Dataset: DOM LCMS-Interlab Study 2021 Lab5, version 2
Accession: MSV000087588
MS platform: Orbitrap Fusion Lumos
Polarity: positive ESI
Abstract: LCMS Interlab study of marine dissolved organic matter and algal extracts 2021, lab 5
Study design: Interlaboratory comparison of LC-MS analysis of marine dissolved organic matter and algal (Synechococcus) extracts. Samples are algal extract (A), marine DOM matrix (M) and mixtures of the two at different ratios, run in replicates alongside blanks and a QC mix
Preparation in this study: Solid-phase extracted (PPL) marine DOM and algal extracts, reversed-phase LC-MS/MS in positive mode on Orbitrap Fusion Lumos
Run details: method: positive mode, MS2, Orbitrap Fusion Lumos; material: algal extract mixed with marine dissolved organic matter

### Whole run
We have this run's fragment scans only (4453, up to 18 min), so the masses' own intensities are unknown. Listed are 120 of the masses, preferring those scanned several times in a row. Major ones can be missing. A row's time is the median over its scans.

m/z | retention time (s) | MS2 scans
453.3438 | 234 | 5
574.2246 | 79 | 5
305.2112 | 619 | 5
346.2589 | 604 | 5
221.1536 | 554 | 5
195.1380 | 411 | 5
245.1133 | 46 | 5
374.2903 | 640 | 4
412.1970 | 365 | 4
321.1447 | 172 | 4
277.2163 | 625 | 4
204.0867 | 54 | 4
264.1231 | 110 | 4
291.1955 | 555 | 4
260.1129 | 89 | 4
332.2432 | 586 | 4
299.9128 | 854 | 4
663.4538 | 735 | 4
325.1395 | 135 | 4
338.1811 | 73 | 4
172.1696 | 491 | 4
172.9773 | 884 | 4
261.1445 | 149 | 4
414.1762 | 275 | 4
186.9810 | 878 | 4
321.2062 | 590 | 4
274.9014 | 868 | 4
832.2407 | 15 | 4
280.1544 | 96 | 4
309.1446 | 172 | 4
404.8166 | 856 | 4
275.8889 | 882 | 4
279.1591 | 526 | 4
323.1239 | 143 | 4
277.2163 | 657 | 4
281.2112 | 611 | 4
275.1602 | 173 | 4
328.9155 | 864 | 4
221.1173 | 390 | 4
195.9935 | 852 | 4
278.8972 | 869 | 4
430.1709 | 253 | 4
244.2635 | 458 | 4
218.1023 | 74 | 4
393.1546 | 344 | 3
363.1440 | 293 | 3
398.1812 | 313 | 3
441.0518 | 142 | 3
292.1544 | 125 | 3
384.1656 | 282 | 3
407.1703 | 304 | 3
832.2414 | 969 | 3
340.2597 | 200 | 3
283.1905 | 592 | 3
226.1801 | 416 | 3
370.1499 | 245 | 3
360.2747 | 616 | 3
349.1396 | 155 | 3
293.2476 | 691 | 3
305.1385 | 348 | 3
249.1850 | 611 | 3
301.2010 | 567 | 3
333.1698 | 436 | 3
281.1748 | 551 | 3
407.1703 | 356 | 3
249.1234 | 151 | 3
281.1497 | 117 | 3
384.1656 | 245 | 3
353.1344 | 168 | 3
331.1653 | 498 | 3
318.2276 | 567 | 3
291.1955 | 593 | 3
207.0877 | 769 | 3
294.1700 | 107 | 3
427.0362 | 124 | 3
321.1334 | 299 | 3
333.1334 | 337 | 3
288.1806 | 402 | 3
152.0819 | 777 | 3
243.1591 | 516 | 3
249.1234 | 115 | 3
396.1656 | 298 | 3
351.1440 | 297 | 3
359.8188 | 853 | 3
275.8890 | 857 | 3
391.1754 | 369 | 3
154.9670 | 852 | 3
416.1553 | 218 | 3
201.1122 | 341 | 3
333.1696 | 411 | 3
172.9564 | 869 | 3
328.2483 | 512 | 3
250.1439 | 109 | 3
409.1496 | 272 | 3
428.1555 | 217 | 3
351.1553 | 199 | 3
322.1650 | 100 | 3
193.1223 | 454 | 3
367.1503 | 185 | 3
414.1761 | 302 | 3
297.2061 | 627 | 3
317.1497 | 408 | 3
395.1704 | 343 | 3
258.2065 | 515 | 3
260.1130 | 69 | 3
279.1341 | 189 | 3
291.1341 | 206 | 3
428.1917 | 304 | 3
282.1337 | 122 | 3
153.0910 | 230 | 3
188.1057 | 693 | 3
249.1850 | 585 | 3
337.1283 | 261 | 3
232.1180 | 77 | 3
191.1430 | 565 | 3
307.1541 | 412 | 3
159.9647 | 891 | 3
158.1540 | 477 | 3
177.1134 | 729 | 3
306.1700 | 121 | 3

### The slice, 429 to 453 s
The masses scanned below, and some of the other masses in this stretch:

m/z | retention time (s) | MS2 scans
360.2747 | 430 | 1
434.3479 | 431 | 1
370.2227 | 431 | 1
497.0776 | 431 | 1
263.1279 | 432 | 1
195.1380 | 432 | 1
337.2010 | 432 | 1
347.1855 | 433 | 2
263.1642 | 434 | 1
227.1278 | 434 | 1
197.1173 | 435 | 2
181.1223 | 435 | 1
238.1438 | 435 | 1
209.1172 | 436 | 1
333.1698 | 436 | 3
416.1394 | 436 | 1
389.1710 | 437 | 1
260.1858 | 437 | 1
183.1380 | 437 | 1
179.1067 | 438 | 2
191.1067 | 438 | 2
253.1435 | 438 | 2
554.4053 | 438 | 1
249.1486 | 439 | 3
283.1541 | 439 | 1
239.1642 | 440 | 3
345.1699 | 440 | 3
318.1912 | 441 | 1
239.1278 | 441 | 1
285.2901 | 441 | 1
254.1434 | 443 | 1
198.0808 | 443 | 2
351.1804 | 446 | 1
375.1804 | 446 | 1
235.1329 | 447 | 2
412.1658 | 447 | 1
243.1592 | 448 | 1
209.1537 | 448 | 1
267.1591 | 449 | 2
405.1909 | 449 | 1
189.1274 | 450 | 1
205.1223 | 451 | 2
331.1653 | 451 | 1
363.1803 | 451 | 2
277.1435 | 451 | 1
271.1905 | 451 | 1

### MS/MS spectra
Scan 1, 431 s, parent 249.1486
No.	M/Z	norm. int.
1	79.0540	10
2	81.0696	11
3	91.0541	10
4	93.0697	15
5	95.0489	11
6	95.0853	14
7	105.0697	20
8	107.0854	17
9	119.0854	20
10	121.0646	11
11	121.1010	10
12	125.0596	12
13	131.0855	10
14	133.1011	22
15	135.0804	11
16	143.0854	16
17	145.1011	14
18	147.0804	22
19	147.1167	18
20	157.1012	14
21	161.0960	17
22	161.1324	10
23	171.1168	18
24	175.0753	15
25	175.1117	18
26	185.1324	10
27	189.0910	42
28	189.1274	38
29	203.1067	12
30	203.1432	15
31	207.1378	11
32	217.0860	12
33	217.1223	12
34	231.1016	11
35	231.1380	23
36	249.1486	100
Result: Likely formula C15H20O3 ([M+H]+, ion C15H21O3+).
Annotated peaks: 79.0540: C6H7+ (loss of C9H14O3); 81.0696: C6H9+ (loss of C9H12O3); 91.0541: C7H7+ (loss of C8H14O3); 93.0697: C7H9+ (loss of C8H12O3); 95.0489: C6H7O+ (loss of C9H14O2); 95.0853: C7H11+ (loss of C8H10O3); 105.0697: C8H9+ (loss of C7H12O3); 107.0854: C8H11+ (loss of C7H10O3); 119.0854: C9H11+ (loss of C6H10O3); 121.0646: C8H9O+ (loss of C7H12O2); 121.1010: C9H13+ (loss of C6H8O3); 125.0596: C7H9O2+ (loss of C8H12O); 131.0855: C10H11+ (loss of C5H10O3); 133.1011: C10H13+ (loss of C5H8O3); 135.0804: C9H11O+ (loss of C6H10O2); 143.0854: C11H11+ (loss of C4H10O3); 145.1011: C11H13+ (loss of C4H8O3); 147.0804: C10H11O+ (loss of C5H10O2); 147.1167: C11H15+ (loss of C4H6O3); 157.1012: C12H13+ (loss of C3H8O3); 161.0960: C11H13O+ (loss of C4H8O2); 161.1324: C12H17+ (loss of C3H4O3); 171.1168: C13H15+ (loss of C2H6O3); 175.0753: C11H11O2+ (loss of C4H10O); 175.1117: C12H15O+ (loss of C3H6O2); 185.1324: C14H17+ (loss of CH2O2 + H2O); 189.0910: C12H13O2+ (loss of C3H8O); 189.1274: C13H17O+ (loss of C2H4O2); 203.1067: C13H15O2+ (loss of C2H6O); 203.1432: C14H19O+ (loss of CH2O2); 207.1378: C13H19O2+ (loss of C2H2O); 217.1223: C14H17O2+ (loss of CH4O); 231.1380: C15H19O2+ (loss of H2O); 249.1486: precursor

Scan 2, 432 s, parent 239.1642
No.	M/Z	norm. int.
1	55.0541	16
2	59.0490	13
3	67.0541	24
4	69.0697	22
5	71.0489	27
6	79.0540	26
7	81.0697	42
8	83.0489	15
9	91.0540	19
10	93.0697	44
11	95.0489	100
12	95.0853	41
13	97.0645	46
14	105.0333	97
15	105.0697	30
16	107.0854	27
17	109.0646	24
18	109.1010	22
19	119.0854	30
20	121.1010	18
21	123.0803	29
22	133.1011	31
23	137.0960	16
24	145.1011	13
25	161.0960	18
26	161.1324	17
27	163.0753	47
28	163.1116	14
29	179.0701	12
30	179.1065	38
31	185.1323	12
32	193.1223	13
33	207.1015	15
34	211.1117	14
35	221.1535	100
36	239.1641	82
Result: Likely formula C14H22O3 ([M+H]+, ion C14H23O3+).
Annotated peaks: 55.0541: C4H7+ (loss of C10H16O3); 59.0490: C3H7O+ (loss of C11H16O2); 67.0541: C5H7+ (loss of C9H16O3); 69.0697: C5H9+ (loss of C9H14O3); 71.0489: C4H7O+ (loss of C10H16O2); 79.0540: C6H7+ (loss of C8H16O3); 81.0697: C6H9+ (loss of C8H14O3); 83.0489: C5H7O+ (loss of C9H16O2); 91.0540: C7H7+ (loss of C7H16O3); 93.0697: C7H9+ (loss of C7H14O3); 95.0489: C6H7O+ (loss of C8H16O2); 95.0853: C7H11+ (loss of C7H12O3); 97.0645: C6H9O+ (loss of C8H14O2); 105.0333: C7H5O+; 105.0697: C8H9+ (loss of C6H14O3); 107.0854: C8H11+ (loss of C6H12O3); 109.0646: C7H9O+ (loss of C7H14O2); 109.1010: C8H13+ (loss of C6H10O3); 119.0854: C9H11+ (loss of C5H12O3); 121.1010: C9H13+ (loss of C5H10O3); 123.0803: C8H11O+ (loss of C6H12O2); 133.1011: C10H13+ (loss of C4H10O3); 137.0960: C9H13O+ (loss of C5H10O2); 145.1011: C11H13+; 161.0960: C11H13O+; 161.1324: C12H17+ (loss of C2H6O3); 163.1116: C11H15O+ (loss of C3H8O2); 179.1065: C11H15O2+ (loss of C3H8O); 185.1323: C14H17+ (loss of 3 H2O); 193.1223: C12H17O2+ (loss of C2H6O); 221.1535: C14H21O2+ (loss of H2O); 239.1641: precursor

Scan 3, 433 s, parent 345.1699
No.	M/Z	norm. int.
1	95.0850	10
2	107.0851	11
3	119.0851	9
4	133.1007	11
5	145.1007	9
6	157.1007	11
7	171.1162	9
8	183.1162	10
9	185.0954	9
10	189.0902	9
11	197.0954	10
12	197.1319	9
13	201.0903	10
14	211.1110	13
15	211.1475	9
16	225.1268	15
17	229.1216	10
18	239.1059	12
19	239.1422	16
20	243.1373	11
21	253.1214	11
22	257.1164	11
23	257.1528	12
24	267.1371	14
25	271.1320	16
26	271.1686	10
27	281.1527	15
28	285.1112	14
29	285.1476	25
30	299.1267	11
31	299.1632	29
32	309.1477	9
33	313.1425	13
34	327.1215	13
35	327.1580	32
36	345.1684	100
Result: Composition C20H25O5+; not identified further.
Annotated peaks: 95.0850: C7H11+; 107.0851: C8H11+; 119.0851: C9H11+; 133.1007: C10H13+; 145.1007: C11H13+; 157.1007: C12H13+ (loss of C8H12O5); 171.1162: C13H15+ (loss of C7H10O5); 183.1162: C14H15+ (loss of C6H10O5); 185.0954: C13H13O+ (loss of C7H12O4); 189.0902: C12H13O2+ (loss of C8H12O3); 197.0954: C14H13O+ (loss of C6H12O4); 197.1319: C15H17+ (loss of C5H8O5); 201.0903: C13H13O2+ (loss of C7H12O3); 211.1110: C15H15O+ (loss of C5H10O4); 211.1475: C16H19+ (loss of C4H6O5); 225.1268: C16H17O+ (loss of C4H8O4); 229.1216: C15H17O2+ (loss of C5H8O3); 239.1059: C16H15O2+ (loss of C4H10O3); 239.1422: C17H19O+ (loss of C3H6O4); 243.1373: C16H19O2+ (loss of C4H6O3); 253.1214: C17H17O2+ (loss of C3H8O3); 257.1164: C16H17O3+ (loss of C4H8O2); 257.1528: C17H21O2+ (loss of C3H4O3); 267.1371: C18H19O2+ (loss of C2H6O3); 271.1320: C17H19O3+ (loss of C3H6O2); 271.1686: C18H23O2+ (loss of C2H2O3); 281.1527: C19H21O2+ (loss of CH2O2 + H2O); 285.1112: C17H17O4+ (loss of C3H8O); 285.1476: C18H21O3+ (loss of C2H4O2); 299.1267: C18H19O4+ (loss of C2H6O); 299.1632: C19H23O3+ (loss of CH2O2); 309.1477: C20H21O3+ (loss of 2 H2O); 313.1425: C19H21O4+ (loss of CH4O); 327.1580: C20H23O4+ (loss of H2O); 345.1684: precursor

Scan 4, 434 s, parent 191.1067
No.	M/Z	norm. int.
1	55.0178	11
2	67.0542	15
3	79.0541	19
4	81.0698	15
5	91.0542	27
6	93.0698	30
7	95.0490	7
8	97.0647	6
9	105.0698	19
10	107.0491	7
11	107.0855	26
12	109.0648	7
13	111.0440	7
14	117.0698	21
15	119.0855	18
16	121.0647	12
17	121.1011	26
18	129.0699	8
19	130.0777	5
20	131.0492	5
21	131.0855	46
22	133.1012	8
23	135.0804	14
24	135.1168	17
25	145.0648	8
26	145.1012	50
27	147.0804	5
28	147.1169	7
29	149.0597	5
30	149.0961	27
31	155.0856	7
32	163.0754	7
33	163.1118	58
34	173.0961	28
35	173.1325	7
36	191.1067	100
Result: Composition C12H15O2+; not identified further.
Annotated peaks: 55.0178: C3H3O+ (loss of C9H12O); 67.0542: C5H7+ (loss of C7H8O2); 79.0541: C6H7+ (loss of C6H8O2); 81.0698: C6H9+ (loss of C6H6O2); 91.0542: C7H7+ (loss of C5H8O2); 93.0698: C7H9+ (loss of C5H6O2); 95.0490: C6H7O+ (loss of C6H8O); 97.0647: C6H9O+ (loss of C6H6O); 105.0698: C8H9+ (loss of C4H6O2); 107.0491: C7H7O+ (loss of C5H8O); 107.0855: C8H11+ (loss of C4H4O2); 109.0648: C7H9O+ (loss of C5H6O); 111.0440: C6H7O2+ (loss of C6H8); 117.0698: C9H9+ (loss of C3H6O2); 119.0855: C9H11+ (loss of C3H4O2); 121.0647: C8H9O+ (loss of C4H6O); 121.1011: C9H13+ (loss of C3H2O2); 129.0699: C10H9+ (loss of C2H6O2); 131.0492: C9H7O+ (loss of C3H8O); 131.0855: C10H11+ (loss of C2H4O2); 133.1012: C10H13+ (loss of C2H2O2); 135.0804: C9H11O+ (loss of C3H4O); 135.1168: C10H15+ (loss of C2O2); 145.0648: C10H9O+ (loss of C2H6O); 145.1012: C11H13+ (loss of CH2O2); 147.0804: C10H11O+ (loss of C2H4O); 147.1169: C11H15+ (loss of CO2); 149.0597: C9H9O2+ (loss of C3H6); 149.0961: C10H13O+ (loss of C2H2O); 155.0856: C12H11+ (loss of 2 H2O); 163.0754: C10H11O2+ (loss of C2H4); 163.1118: C11H15O+ (loss of CO); 173.0961: C12H13O+ (loss of H2O); 191.1067: precursor

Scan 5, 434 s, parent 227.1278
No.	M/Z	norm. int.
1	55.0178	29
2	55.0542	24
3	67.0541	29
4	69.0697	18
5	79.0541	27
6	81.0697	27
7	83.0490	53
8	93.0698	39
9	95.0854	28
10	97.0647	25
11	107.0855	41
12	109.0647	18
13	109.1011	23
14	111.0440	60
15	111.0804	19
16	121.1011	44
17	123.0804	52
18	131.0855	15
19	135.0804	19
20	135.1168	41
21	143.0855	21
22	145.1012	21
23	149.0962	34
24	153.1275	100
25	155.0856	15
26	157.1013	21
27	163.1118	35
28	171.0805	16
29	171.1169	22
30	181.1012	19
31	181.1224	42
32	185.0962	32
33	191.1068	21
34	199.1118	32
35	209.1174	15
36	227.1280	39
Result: Likely formula C12H18O4 ([M+H]+, ion C12H19O4+).
Annotated peaks: 55.0178: C3H3O+ (loss of C9H16O3); 55.0542: C4H7+ (loss of C8H12O4); 67.0541: C5H7+ (loss of C7H12O4); 69.0697: C5H9+ (loss of C7H10O4); 79.0541: C6H7+ (loss of C6H12O4); 81.0697: C6H9+ (loss of C6H10O4); 83.0490: C5H7O+ (loss of C7H12O3); 93.0698: C7H9+ (loss of C5H10O4); 95.0854: C7H11+ (loss of C5H8O4); 97.0647: C6H9O+ (loss of C6H10O3); 107.0855: C8H11+ (loss of C4H8O4); 109.0647: C7H9O+ (loss of C5H10O3); 109.1011: C8H13+ (loss of C4H6O4); 111.0440: C6H7O2+ (loss of C6H12O2); 111.0804: C7H11O+ (loss of C5H8O3); 121.1011: C9H13+ (loss of C3H6O4); 123.0804: C8H11O+ (loss of C4H8O3); 131.0855: C10H11+; 135.0804: C9H11O+ (loss of C3H8O3); 135.1168: C10H15+ (loss of C2H4O4); 143.0855: C11H11+; 145.1012: C11H13+; 149.0962: C10H13O+ (loss of C2H6O3); 153.1275: C10H17O+ (loss of C2H2O3); 155.0856: C12H11+; 163.1118: C11H15O+ (loss of CH2O2 + H2O); 181.1224: C11H17O2+ (loss of CH2O2); 191.1068: C12H15O2+ (loss of 2 H2O); 209.1174: C12H17O3+ (loss of H2O); 227.1280: precursor

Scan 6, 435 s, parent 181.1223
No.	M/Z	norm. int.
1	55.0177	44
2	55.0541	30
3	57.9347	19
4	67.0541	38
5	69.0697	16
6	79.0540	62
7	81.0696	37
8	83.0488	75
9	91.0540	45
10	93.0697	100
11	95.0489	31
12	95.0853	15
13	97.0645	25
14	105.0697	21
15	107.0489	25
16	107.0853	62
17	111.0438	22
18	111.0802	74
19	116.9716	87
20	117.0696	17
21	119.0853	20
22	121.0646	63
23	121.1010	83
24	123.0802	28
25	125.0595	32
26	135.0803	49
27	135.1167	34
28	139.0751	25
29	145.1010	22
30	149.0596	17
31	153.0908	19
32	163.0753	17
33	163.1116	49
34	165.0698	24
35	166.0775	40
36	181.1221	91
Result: Composition C11H17O2+; not identified further.
Annotated peaks: 55.0177: C3H3O+ (loss of C8H14O); 55.0541: C4H7+ (loss of C7H10O2); 67.0541: C5H7+ (loss of C6H10O2); 69.0697: C5H9+ (loss of C6H8O2); 79.0540: C6H7+ (loss of C5H10O2); 81.0696: C6H9+ (loss of C5H8O2); 83.0488: C5H7O+ (loss of C6H10O); 91.0540: C7H7+ (loss of C4H10O2); 93.0697: C7H9+ (loss of C4H8O2); 95.0489: C6H7O+ (loss of C5H10O); 95.0853: C7H11+ (loss of C4H6O2); 97.0645: C6H9O+ (loss of C5H8O); 105.0697: C8H9+ (loss of C3H8O2); 107.0489: C7H7O+ (loss of C4H10O); 107.0853: C8H11+ (loss of C3H6O2); 111.0438: C6H7O2+ (loss of C5H10); 111.0802: C7H11O+ (loss of C4H6O); 117.0696: C9H9+; 119.0853: C9H11+ (loss of C2H6O2); 121.0646: C8H9O+ (loss of C3H8O); 121.1010: C9H13+ (loss of C2H4O2); 123.0802: C8H11O+ (loss of C3H6O); 125.0595: C7H9O2+ (loss of C4H8); 135.0803: C9H11O+ (loss of C2H6O); 135.1167: C10H15+ (loss of CH2O2); 139.0751: C8H11O2+ (loss of C3H6); 145.1010: C11H13+ (loss of 2 H2O); 153.0908: C9H13O2+ (loss of C2H4); 163.1116: C11H15O+ (loss of H2O); 181.1221: precursor

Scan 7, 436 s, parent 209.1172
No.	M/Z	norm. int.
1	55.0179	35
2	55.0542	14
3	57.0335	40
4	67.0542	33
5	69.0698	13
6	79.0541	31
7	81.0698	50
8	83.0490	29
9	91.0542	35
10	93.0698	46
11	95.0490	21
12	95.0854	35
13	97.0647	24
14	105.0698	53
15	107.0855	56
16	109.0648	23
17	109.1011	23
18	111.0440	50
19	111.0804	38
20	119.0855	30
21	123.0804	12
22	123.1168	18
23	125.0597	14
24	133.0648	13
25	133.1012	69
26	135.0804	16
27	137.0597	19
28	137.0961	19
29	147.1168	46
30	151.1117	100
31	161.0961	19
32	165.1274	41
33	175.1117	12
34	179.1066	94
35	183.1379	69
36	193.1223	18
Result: Composition C12H17O3+; not identified further.
Annotated peaks: 55.0179: C3H3O+ (loss of C9H14O2); 55.0542: C4H7+ (loss of C8H10O3); 57.0335: C3H5O+ (loss of C9H12O2); 67.0542: C5H7+ (loss of C7H10O3); 69.0698: C5H9+ (loss of C7H8O3); 79.0541: C6H7+ (loss of C6H10O3); 81.0698: C6H9+ (loss of C6H8O3); 83.0490: C5H7O+ (loss of C7H10O2); 91.0542: C7H7+ (loss of C5H10O3); 93.0698: C7H9+ (loss of C5H8O3); 95.0490: C6H7O+ (loss of C6H10O2); 95.0854: C7H11+ (loss of C5H6O3); 97.0647: C6H9O+ (loss of C6H8O2); 105.0698: C8H9+ (loss of C4H8O3); 107.0855: C8H11+ (loss of C4H6O3); 109.0648: C7H9O+ (loss of C5H8O2); 109.1011: C8H13+ (loss of C4H4O3); 111.0440: C6H7O2+ (loss of C6H10O); 111.0804: C7H11O+ (loss of C5H6O2); 119.0855: C9H11+ (loss of C3H6O3); 123.0804: C8H11O+ (loss of C4H6O2); 123.1168: C9H15+ (loss of C3H2O3); 125.0597: C7H9O2+ (loss of C5H8O); 133.0648: C9H9O+ (loss of C3H8O2); 133.1012: C10H13+ (loss of C2H4O3); 135.0804: C9H11O+ (loss of C3H6O2); 137.0597: C8H9O2+ (loss of C4H8O); 137.0961: C9H13O+ (loss of C3H4O2); 147.1168: C11H15+ (loss of CH2O3); 151.1117: C10H15O+ (loss of C2H2O2); 161.0961: C11H13O+ (loss of CH4O2); 165.1274: C11H17O+ (loss of CO2); 179.1066: C11H15O2+ (loss of CH2O)

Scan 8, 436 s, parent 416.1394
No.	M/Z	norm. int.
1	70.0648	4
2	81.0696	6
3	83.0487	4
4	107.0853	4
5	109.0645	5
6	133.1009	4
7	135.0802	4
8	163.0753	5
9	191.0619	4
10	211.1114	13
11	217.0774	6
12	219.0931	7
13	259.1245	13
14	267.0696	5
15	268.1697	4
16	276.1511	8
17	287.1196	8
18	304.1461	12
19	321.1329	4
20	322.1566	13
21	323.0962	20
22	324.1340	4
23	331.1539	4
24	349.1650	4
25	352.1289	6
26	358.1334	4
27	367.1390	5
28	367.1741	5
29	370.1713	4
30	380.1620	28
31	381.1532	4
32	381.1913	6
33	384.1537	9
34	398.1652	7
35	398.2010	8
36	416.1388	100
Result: Mass differences fit HCl to 380.1620. Small ions: 135.0802 C9H11O+, 133.1009 C10H13+, 109.0645 C7H9O+, 107.0853 C8H11+, 83.0487 C5H7O+, 81.0696 C6H9+, 70.0648 C4H8N+.

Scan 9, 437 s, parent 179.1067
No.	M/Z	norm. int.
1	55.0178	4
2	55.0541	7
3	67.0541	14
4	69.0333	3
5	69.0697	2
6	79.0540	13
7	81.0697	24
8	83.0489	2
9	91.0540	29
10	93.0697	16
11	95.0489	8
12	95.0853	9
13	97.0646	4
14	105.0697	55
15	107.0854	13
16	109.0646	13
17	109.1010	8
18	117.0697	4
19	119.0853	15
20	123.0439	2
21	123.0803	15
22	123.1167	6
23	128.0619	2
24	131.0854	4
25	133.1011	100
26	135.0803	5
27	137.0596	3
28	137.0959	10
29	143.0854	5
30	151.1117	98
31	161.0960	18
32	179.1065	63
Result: Composition C11H15O2+; not identified further.
Annotated peaks: 55.0178: C3H3O+ (loss of C8H12O); 55.0541: C4H7+ (loss of C7H8O2); 67.0541: C5H7+ (loss of C6H8O2); 79.0540: C6H7+ (loss of C5H8O2); 81.0697: C6H9+ (loss of C5H6O2); 91.0540: C7H7+ (loss of C4H8O2); 93.0697: C7H9+ (loss of C4H6O2); 95.0489: C6H7O+ (loss of C5H8O); 95.0853: C7H11+ (loss of C4H4O2); 105.0697: C8H9+ (loss of C3H6O2); 107.0854: C8H11+ (loss of C3H4O2); 109.0646: C7H9O+ (loss of C4H6O); 109.1010: C8H13+ (loss of C3H2O2); 119.0853: C9H11+ (loss of C2H4O2); 123.0803: C8H11O+ (loss of C3H4O); 123.1167: C9H15+ (loss of C2O2); 133.1011: C10H13+ (loss of CH2O2); 135.0803: C9H11O+ (loss of C2H4O); 137.0959: C9H13O+ (loss of C2H2O); 143.0854: C11H11+ (loss of 2 H2O); 151.1117: C10H15O+ (loss of CO); 161.0960: C11H13O+ (loss of H2O); 179.1065: precursor

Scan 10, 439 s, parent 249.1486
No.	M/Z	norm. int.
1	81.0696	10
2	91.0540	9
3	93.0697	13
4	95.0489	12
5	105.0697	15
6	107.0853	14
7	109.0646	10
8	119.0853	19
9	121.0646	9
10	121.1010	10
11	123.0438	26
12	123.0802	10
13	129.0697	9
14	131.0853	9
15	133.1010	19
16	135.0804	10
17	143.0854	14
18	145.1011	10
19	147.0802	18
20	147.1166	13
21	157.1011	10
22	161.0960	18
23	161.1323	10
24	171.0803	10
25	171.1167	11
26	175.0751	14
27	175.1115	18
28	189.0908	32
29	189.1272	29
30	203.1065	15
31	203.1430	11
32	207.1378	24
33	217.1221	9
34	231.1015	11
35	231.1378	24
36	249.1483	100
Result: Likely formula C15H20O3 ([M+H]+, ion C15H21O3+).
Annotated peaks: 81.0696: C6H9+ (loss of C9H12O3); 91.0540: C7H7+ (loss of C8H14O3); 93.0697: C7H9+ (loss of C8H12O3); 95.0489: C6H7O+ (loss of C9H14O2); 105.0697: C8H9+ (loss of C7H12O3); 107.0853: C8H11+ (loss of C7H10O3); 109.0646: C7H9O+ (loss of C8H12O2); 119.0853: C9H11+ (loss of C6H10O3); 121.0646: C8H9O+ (loss of C7H12O2); 121.1010: C9H13+ (loss of C6H8O3); 123.0438: C7H7O2+ (loss of C8H14O); 123.0802: C8H11O+ (loss of C7H10O2); 129.0697: C10H9+ (loss of C5H12O3); 131.0853: C10H11+ (loss of C5H10O3); 133.1010: C10H13+ (loss of C5H8O3); 135.0804: C9H11O+ (loss of C6H10O2); 143.0854: C11H11+ (loss of C4H10O3); 145.1011: C11H13+ (loss of C4H8O3); 147.0802: C10H11O+ (loss of C5H10O2); 147.1166: C11H15+ (loss of C4H6O3); 157.1011: C12H13+ (loss of C3H8O3); 161.0960: C11H13O+ (loss of C4H8O2); 161.1323: C12H17+ (loss of C3H4O3); 171.0803: C12H11O+; 171.1167: C13H15+ (loss of C2H6O3); 175.0751: C11H11O2+ (loss of C4H10O); 175.1115: C12H15O+ (loss of C3H6O2); 189.0908: C12H13O2+ (loss of C3H8O); 189.1272: C13H17O+ (loss of C2H4O2); 203.1065: C13H15O2+ (loss of C2H6O); 203.1430: C14H19O+ (loss of CH2O2); 207.1378: C13H19O2+ (loss of C2H2O); 217.1221: C14H17O2+ (loss of CH4O); 231.1378: C15H19O2+ (loss of H2O); 249.1483: precursor

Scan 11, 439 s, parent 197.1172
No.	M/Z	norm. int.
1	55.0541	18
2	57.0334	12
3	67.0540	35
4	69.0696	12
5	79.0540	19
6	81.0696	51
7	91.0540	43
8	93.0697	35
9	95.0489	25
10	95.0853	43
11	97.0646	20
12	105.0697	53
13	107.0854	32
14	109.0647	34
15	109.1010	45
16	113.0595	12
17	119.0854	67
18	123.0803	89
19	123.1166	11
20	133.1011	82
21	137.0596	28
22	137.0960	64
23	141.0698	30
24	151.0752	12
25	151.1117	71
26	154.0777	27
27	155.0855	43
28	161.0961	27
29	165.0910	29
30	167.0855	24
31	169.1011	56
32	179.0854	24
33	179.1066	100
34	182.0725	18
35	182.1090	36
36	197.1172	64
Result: Likely formula C11H16O3 ([M+H]+, ion C11H17O3+).
Annotated peaks: 55.0541: C4H7+ (loss of C7H10O3); 57.0334: C3H5O+ (loss of C8H12O2); 67.0540: C5H7+ (loss of C6H10O3); 69.0696: C5H9+ (loss of C6H8O3); 79.0540: C6H7+ (loss of C5H10O3); 81.0696: C6H9+ (loss of C5H8O3); 91.0540: C7H7+ (loss of C4H10O3); 93.0697: C7H9+ (loss of C4H8O3); 95.0489: C6H7O+ (loss of C5H10O2); 95.0853: C7H11+ (loss of C4H6O3); 97.0646: C6H9O+ (loss of C5H8O2); 105.0697: C8H9+ (loss of C3H8O3); 107.0854: C8H11+ (loss of C3H6O3); 109.0647: C7H9O+ (loss of C4H8O2); 109.1010: C8H13+ (loss of C3H4O3); 113.0595: C6H9O2+ (loss of C5H8O); 119.0854: C9H11+ (loss of C2H6O3); 123.0803: C8H11O+ (loss of C3H6O2); 123.1166: C9H15+ (loss of C2H2O3); 133.1011: C10H13+ (loss of CH2O2 + H2O); 137.0596: C8H9O2+ (loss of C3H8O); 137.0960: C9H13O+ (loss of C2H4O2); 151.0752: C9H11O2+ (loss of C2H6O); 151.1117: C10H15O+ (loss of CH2O2); 161.0961: C11H13O+ (loss of 2 H2O); 165.0910: C10H13O2+ (loss of CH4O); 179.1066: C11H15O2+ (loss of H2O); 197.1172: precursor

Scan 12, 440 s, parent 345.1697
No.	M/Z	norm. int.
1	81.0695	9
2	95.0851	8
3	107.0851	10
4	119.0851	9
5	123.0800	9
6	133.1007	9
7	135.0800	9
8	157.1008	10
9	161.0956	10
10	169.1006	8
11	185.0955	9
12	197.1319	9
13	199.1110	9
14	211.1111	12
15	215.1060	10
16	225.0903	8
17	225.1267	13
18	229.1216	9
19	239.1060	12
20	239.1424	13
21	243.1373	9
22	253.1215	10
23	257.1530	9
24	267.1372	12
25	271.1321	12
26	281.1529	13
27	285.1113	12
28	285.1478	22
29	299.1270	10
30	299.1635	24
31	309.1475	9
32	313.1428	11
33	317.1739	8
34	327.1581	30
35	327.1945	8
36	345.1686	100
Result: Composition C20H25O5+; not identified further.
Annotated peaks: 81.0695: C6H9+; 95.0851: C7H11+; 107.0851: C8H11+; 119.0851: C9H11+; 123.0800: C8H11O+; 133.1007: C10H13+; 135.0800: C9H11O+; 157.1008: C12H13+ (loss of C8H12O5); 161.0956: C11H13O+ (loss of C9H12O4); 169.1006: C13H13+ (loss of C7H12O5); 185.0955: C13H13O+ (loss of C7H12O4); 197.1319: C15H17+ (loss of C5H8O5); 199.1110: C14H15O+ (loss of C6H10O4); 211.1111: C15H15O+ (loss of C5H10O4); 215.1060: C14H15O2+ (loss of C6H10O3); 225.0903: C15H13O2+ (loss of C5H12O3); 225.1267: C16H17O+ (loss of C4H8O4); 229.1216: C15H17O2+ (loss of C5H8O3); 239.1060: C16H15O2+ (loss of C4H10O3); 239.1424: C17H19O+ (loss of C3H6O4); 243.1373: C16H19O2+ (loss of C4H6O3); 253.1215: C17H17O2+ (loss of C3H8O3); 257.1530: C17H21O2+ (loss of C3H4O3); 267.1372: C18H19O2+ (loss of C2H6O3); 271.1321: C17H19O3+ (loss of C3H6O2); 281.1529: C19H21O2+ (loss of CH2O2 + H2O); 285.1113: C17H17O4+ (loss of C3H8O); 285.1478: C18H21O3+ (loss of C2H4O2); 299.1270: C18H19O4+ (loss of C2H6O); 299.1635: C19H23O3+ (loss of CH2O2); 309.1475: C20H21O3+ (loss of 2 H2O); 313.1428: C19H21O4+ (loss of CH4O); 317.1739: C19H25O4+ (loss of CO); 327.1581: C20H23O4+ (loss of H2O); 345.1686: precursor

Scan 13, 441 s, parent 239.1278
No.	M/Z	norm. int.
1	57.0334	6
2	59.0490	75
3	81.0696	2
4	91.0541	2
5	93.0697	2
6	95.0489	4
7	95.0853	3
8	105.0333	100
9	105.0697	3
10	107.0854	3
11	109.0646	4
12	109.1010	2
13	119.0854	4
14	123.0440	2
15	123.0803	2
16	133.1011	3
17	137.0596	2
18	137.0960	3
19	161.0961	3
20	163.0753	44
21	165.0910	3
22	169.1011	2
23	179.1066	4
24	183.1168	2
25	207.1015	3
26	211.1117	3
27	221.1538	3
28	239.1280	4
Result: Likely formula C13H18O4 ([M+H]+, ion C13H19O4+).
Annotated peaks: 57.0334: C3H5O+ (loss of C10H14O3); 59.0490: C3H7O+ (loss of C10H12O3); 95.0489: C6H7O+ (loss of C7H12O3); 105.0333: C7H5O+ (loss of C6H14O3); 109.0646: C7H9O+ (loss of C6H10O3); 163.0753: C10H11O2+ (loss of C3H8O2); 179.1066: C11H15O2+ (loss of C2H4O2); 239.1280: precursor
Structure candidates for C13H18O4 [M+H]+, most likely first: 2-[2-(2-methoxyethoxy)ethoxy]-1-phenylethanone, COCCOCCOCC(=O)c1ccccc1, p=0.14; 1-(2-hydroxypropoxy)propan-2-yl benzoate, CC(O)COCC(C)OC(=O)c1ccccc1, p=0.09; not listed, p=0.77

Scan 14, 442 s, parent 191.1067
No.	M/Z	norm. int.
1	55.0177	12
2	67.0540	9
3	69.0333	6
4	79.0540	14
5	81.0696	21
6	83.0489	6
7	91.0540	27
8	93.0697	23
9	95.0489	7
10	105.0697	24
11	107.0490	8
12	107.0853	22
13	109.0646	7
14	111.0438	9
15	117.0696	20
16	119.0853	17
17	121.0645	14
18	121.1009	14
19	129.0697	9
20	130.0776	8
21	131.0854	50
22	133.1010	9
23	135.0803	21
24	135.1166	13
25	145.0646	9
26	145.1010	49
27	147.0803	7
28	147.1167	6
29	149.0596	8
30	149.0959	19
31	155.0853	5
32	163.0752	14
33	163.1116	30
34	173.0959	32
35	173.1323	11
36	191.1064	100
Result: Composition C12H15O2+; not identified further.
Annotated peaks: 55.0177: C3H3O+ (loss of C9H12O); 67.0540: C5H7+ (loss of C7H8O2); 69.0333: C4H5O+ (loss of C8H10O); 79.0540: C6H7+ (loss of C6H8O2); 81.0696: C6H9+ (loss of C6H6O2); 83.0489: C5H7O+ (loss of C7H8O); 91.0540: C7H7+ (loss of C5H8O2); 93.0697: C7H9+ (loss of C5H6O2); 95.0489: C6H7O+ (loss of C6H8O); 105.0697: C8H9+ (loss of C4H6O2); 107.0490: C7H7O+ (loss of C5H8O); 107.0853: C8H11+ (loss of C4H4O2); 109.0646: C7H9O+ (loss of C5H6O); 111.0438: C6H7O2+ (loss of C6H8); 117.0696: C9H9+ (loss of C3H6O2); 119.0853: C9H11+ (loss of C3H4O2); 121.0645: C8H9O+ (loss of C4H6O); 121.1009: C9H13+ (loss of C3H2O2); 129.0697: C10H9+ (loss of C2H6O2); 130.0776: C10H10+•; 131.0854: C10H11+ (loss of C2H4O2); 133.1010: C10H13+ (loss of C2H2O2); 135.0803: C9H11O+ (loss of C3H4O); 135.1166: C10H15+ (loss of C2O2); 145.0646: C10H9O+ (loss of C2H6O); 145.1010: C11H13+ (loss of CH2O2); 147.0803: C10H11O+ (loss of C2H4O); 147.1167: C11H15+ (loss of CO2); 149.0596: C9H9O2+ (loss of C3H6); 149.0959: C10H13O+ (loss of C2H2O); 155.0853: C12H11+ (loss of 2 H2O); 163.0752: C10H11O2+ (loss of C2H4); 163.1116: C11H15O+ (loss of CO); 173.0959: C12H13O+ (loss of H2O); 191.1064: precursor

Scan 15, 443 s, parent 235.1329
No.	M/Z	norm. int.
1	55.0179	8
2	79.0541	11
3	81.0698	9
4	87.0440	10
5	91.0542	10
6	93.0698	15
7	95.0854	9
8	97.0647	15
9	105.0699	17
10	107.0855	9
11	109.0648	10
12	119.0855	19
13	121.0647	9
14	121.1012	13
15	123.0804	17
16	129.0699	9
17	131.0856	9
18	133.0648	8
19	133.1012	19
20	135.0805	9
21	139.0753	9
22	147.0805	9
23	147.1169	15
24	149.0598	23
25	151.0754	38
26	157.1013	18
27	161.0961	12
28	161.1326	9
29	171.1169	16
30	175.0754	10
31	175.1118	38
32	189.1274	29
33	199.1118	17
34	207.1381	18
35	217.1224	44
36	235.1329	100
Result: Composition C14H19O3+; not identified further.
Annotated peaks: 55.0179: C3H3O+ (loss of C11H16O2); 79.0541: C6H7+ (loss of C8H12O3); 81.0698: C6H9+ (loss of C8H10O3); 87.0440: C4H7O2+ (loss of C10H12O); 91.0542: C7H7+ (loss of C7H12O3); 93.0698: C7H9+ (loss of C7H10O3); 95.0854: C7H11+ (loss of C7H8O3); 97.0647: C6H9O+ (loss of C8H10O2); 105.0699: C8H9+ (loss of C6H10O3); 107.0855: C8H11+ (loss of C6H8O3); 109.0648: C7H9O+ (loss of C7H10O2); 119.0855: C9H11+ (loss of C5H8O3); 121.0647: C8H9O+ (loss of C6H10O2); 121.1012: C9H13+ (loss of C5H6O3); 123.0804: C8H11O+ (loss of C6H8O2); 129.0699: C10H9+ (loss of C4H10O3); 131.0856: C10H11+ (loss of C4H8O3); 133.0648: C9H9O+ (loss of C5H10O2); 133.1012: C10H13+ (loss of C4H6O3); 135.0805: C9H11O+ (loss of C5H8O2); 139.0753: C8H11O2+ (loss of C6H8O); 147.0805: C10H11O+ (loss of C4H8O2); 147.1169: C11H15+ (loss of C3H4O3); 149.0598: C9H9O2+ (loss of C5H10O); 151.0754: C9H11O2+ (loss of C5H8O); 157.1013: C12H13+ (loss of C2H6O3); 161.0961: C11H13O+ (loss of C3H6O2); 161.1326: C12H17+ (loss of C2H2O3); 171.1169: C13H15+ (loss of CH2O2 + H2O); 175.0754: C11H11O2+ (loss of C3H8O); 175.1118: C12H15O+ (loss of C2H4O2); 189.1274: C13H17O+ (loss of CH2O2); 199.1118: C14H15O+ (loss of 2 H2O); 207.1381: C13H19O2+ (loss of CO); 217.1224: C14H17O2+ (loss of H2O); 235.1329: precursor

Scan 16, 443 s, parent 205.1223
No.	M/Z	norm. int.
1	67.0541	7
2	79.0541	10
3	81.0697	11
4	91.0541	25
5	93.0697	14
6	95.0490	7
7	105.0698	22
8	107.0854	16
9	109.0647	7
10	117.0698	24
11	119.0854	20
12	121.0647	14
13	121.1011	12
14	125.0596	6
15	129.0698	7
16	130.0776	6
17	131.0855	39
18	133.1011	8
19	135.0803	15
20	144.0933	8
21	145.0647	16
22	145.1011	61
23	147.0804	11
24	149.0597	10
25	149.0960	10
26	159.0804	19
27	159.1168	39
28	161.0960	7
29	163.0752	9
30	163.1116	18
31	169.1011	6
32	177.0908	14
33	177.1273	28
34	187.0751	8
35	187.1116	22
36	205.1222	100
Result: Composition C13H17O2+; not identified further. Possibly formed in the source.
Annotated peaks: 67.0541: C5H7+ (loss of C8H10O2); 79.0541: C6H7+ (loss of C7H10O2); 81.0697: C6H9+ (loss of C7H8O2); 91.0541: C7H7+ (loss of C6H10O2); 93.0697: C7H9+ (loss of C6H8O2); 95.0490: C6H7O+ (loss of C7H10O); 105.0698: C8H9+ (loss of C5H8O2); 107.0854: C8H11+ (loss of C5H6O2); 109.0647: C7H9O+ (loss of C6H8O); 117.0698: C9H9+ (loss of C4H8O2); 119.0854: C9H11+ (loss of C4H6O2); 121.0647: C8H9O+ (loss of C5H8O); 121.1011: C9H13+ (loss of C4H4O2); 125.0596: C7H9O2+ (loss of C6H8); 129.0698: C10H9+ (loss of C3H8O2); 131.0855: C10H11+ (loss of C3H6O2); 133.1011: C10H13+ (loss of C3H4O2); 135.0803: C9H11O+ (loss of C4H6O); 144.0933: C11H12+•; 145.0647: C10H9O+ (loss of C3H8O); 145.1011: C11H13+ (loss of C2H4O2); 147.0804: C10H11O+ (loss of C3H6O); 149.0597: C9H9O2+ (loss of C4H8); 149.0960: C10H13O+ (loss of C3H4O); 159.0804: C11H11O+ (loss of C2H6O); 159.1168: C12H15+ (loss of CH2O2); 161.0960: C11H13O+ (loss of C2H4O); 163.0752: C10H11O2+ (loss of C3H6); 163.1116: C11H15O+ (loss of C2H2O); 169.1011: C13H13+ (loss of 2 H2O); 177.0908: C11H13O2+ (loss of C2H4); 177.1273: C12H17O+ (loss of CO); 187.1116: C13H15O+ (loss of H2O); 205.1222: precursor

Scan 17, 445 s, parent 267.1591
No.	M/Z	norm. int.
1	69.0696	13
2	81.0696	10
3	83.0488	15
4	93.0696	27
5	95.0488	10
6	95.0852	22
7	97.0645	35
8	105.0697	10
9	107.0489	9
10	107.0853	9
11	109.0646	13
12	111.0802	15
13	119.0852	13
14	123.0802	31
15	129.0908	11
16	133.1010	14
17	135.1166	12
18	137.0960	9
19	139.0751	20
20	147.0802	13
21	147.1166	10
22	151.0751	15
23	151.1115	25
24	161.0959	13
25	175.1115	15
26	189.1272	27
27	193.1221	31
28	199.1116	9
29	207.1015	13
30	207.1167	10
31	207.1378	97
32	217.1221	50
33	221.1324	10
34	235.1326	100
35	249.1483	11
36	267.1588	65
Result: Composition C15H23O4+; not identified further.
Annotated peaks: 69.0696: C5H9+ (loss of C10H14O4); 81.0696: C6H9+ (loss of C9H14O4); 83.0488: C5H7O+ (loss of C10H16O3); 93.0696: C7H9+ (loss of C8H14O4); 95.0488: C6H7O+ (loss of C9H16O3); 95.0852: C7H11+ (loss of C8H12O4); 97.0645: C6H9O+ (loss of C9H14O3); 105.0697: C8H9+ (loss of C7H14O4); 107.0489: C7H7O+ (loss of C8H16O3); 107.0853: C8H11+ (loss of C7H12O4); 109.0646: C7H9O+ (loss of C8H14O3); 111.0802: C7H11O+ (loss of C8H12O3); 119.0852: C9H11+ (loss of C6H12O4); 123.0802: C8H11O+ (loss of C7H12O3); 129.0908: C7H13O2+ (loss of C8H10O2); 133.1010: C10H13+ (loss of C5H10O4); 135.1166: C10H15+ (loss of C5H8O4); 137.0960: C9H13O+ (loss of C6H10O3); 139.0751: C8H11O2+ (loss of C7H12O2); 147.0802: C10H11O+ (loss of C5H12O3); 147.1166: C11H15+ (loss of C4H8O4); 151.0751: C9H11O2+ (loss of C6H12O2); 151.1115: C10H15O+ (loss of C5H8O3); 161.0959: C11H13O+ (loss of C4H10O3); 175.1115: C12H15O+ (loss of C3H8O3); 189.1272: C13H17O+ (loss of C2H6O3); 193.1221: C12H17O2+ (loss of C3H6O2); 199.1116: C14H15O+; 207.1015: C12H15O3+ (loss of C3H8O); 207.1378: C13H19O2+ (loss of C2H4O2); 217.1221: C14H17O2+; 235.1326: C14H19O3+ (loss of CH4O); 249.1483: C15H21O3+ (loss of H2O); 267.1588: precursor

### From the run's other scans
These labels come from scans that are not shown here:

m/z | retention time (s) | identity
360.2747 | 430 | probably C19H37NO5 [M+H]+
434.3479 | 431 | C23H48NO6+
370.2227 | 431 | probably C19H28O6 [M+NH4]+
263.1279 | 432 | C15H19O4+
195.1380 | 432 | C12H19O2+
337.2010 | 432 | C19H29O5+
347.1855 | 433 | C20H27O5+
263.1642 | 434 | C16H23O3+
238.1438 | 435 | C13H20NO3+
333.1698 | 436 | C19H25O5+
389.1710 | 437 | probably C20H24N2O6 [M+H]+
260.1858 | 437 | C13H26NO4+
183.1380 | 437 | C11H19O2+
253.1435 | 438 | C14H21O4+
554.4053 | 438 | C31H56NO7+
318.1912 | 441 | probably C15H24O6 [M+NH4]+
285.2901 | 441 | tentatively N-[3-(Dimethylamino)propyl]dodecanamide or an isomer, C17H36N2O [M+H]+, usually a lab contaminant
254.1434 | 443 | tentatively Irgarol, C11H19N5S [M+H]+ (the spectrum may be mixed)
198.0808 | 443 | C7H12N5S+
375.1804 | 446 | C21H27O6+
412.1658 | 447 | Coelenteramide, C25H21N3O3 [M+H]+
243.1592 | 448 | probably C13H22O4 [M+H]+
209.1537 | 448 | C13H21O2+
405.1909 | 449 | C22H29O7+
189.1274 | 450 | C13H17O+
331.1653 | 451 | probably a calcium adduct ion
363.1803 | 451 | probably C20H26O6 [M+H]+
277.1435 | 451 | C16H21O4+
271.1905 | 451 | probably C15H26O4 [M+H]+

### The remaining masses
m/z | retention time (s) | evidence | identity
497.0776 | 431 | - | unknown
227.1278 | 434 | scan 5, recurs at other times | probably C12H18O4 [M+H]+ (perhaps background, or a peak's tail)
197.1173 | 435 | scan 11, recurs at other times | probably C11H16O3 [M+H]+ (perhaps background, or a peak's tail)
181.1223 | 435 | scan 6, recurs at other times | C11H17O2+ (perhaps background, or a peak's tail)
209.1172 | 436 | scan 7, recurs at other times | C12H17O3+ (perhaps background, or a peak's tail)
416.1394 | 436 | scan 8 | unknown
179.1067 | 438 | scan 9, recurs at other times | C11H15O2+ (perhaps background, or a peak's tail)
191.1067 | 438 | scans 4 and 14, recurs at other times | C12H15O2+ (perhaps background, or a peak's tail)
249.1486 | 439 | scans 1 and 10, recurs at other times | probably C15H20O3 [M+H]+ (perhaps background, or a peak's tail)
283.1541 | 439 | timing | probably [M+H-H2O]+ of the molecule that gives 318.1912 (C15H24O6)
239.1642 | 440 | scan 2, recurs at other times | probably C14H22O3 [M+H]+ (perhaps background, or a peak's tail)
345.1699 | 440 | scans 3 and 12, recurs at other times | C20H25O5+ (perhaps background, or a peak's tail)
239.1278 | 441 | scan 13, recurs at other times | probably C13H18O4 [M+H]+ (perhaps background, or a peak's tail)
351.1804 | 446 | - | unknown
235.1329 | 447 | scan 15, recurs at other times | C14H19O3+ (perhaps background, or a peak's tail)
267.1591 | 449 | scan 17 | C15H23O4+
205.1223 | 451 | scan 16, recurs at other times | C13H17O2+ (perhaps background, or a peak's tail)

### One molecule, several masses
- At 441 s, 2 masses probably come from one molecule, C15H24O6: 318.1912 [M+NH4]+ and 283.1541 [M+H-H2O]+.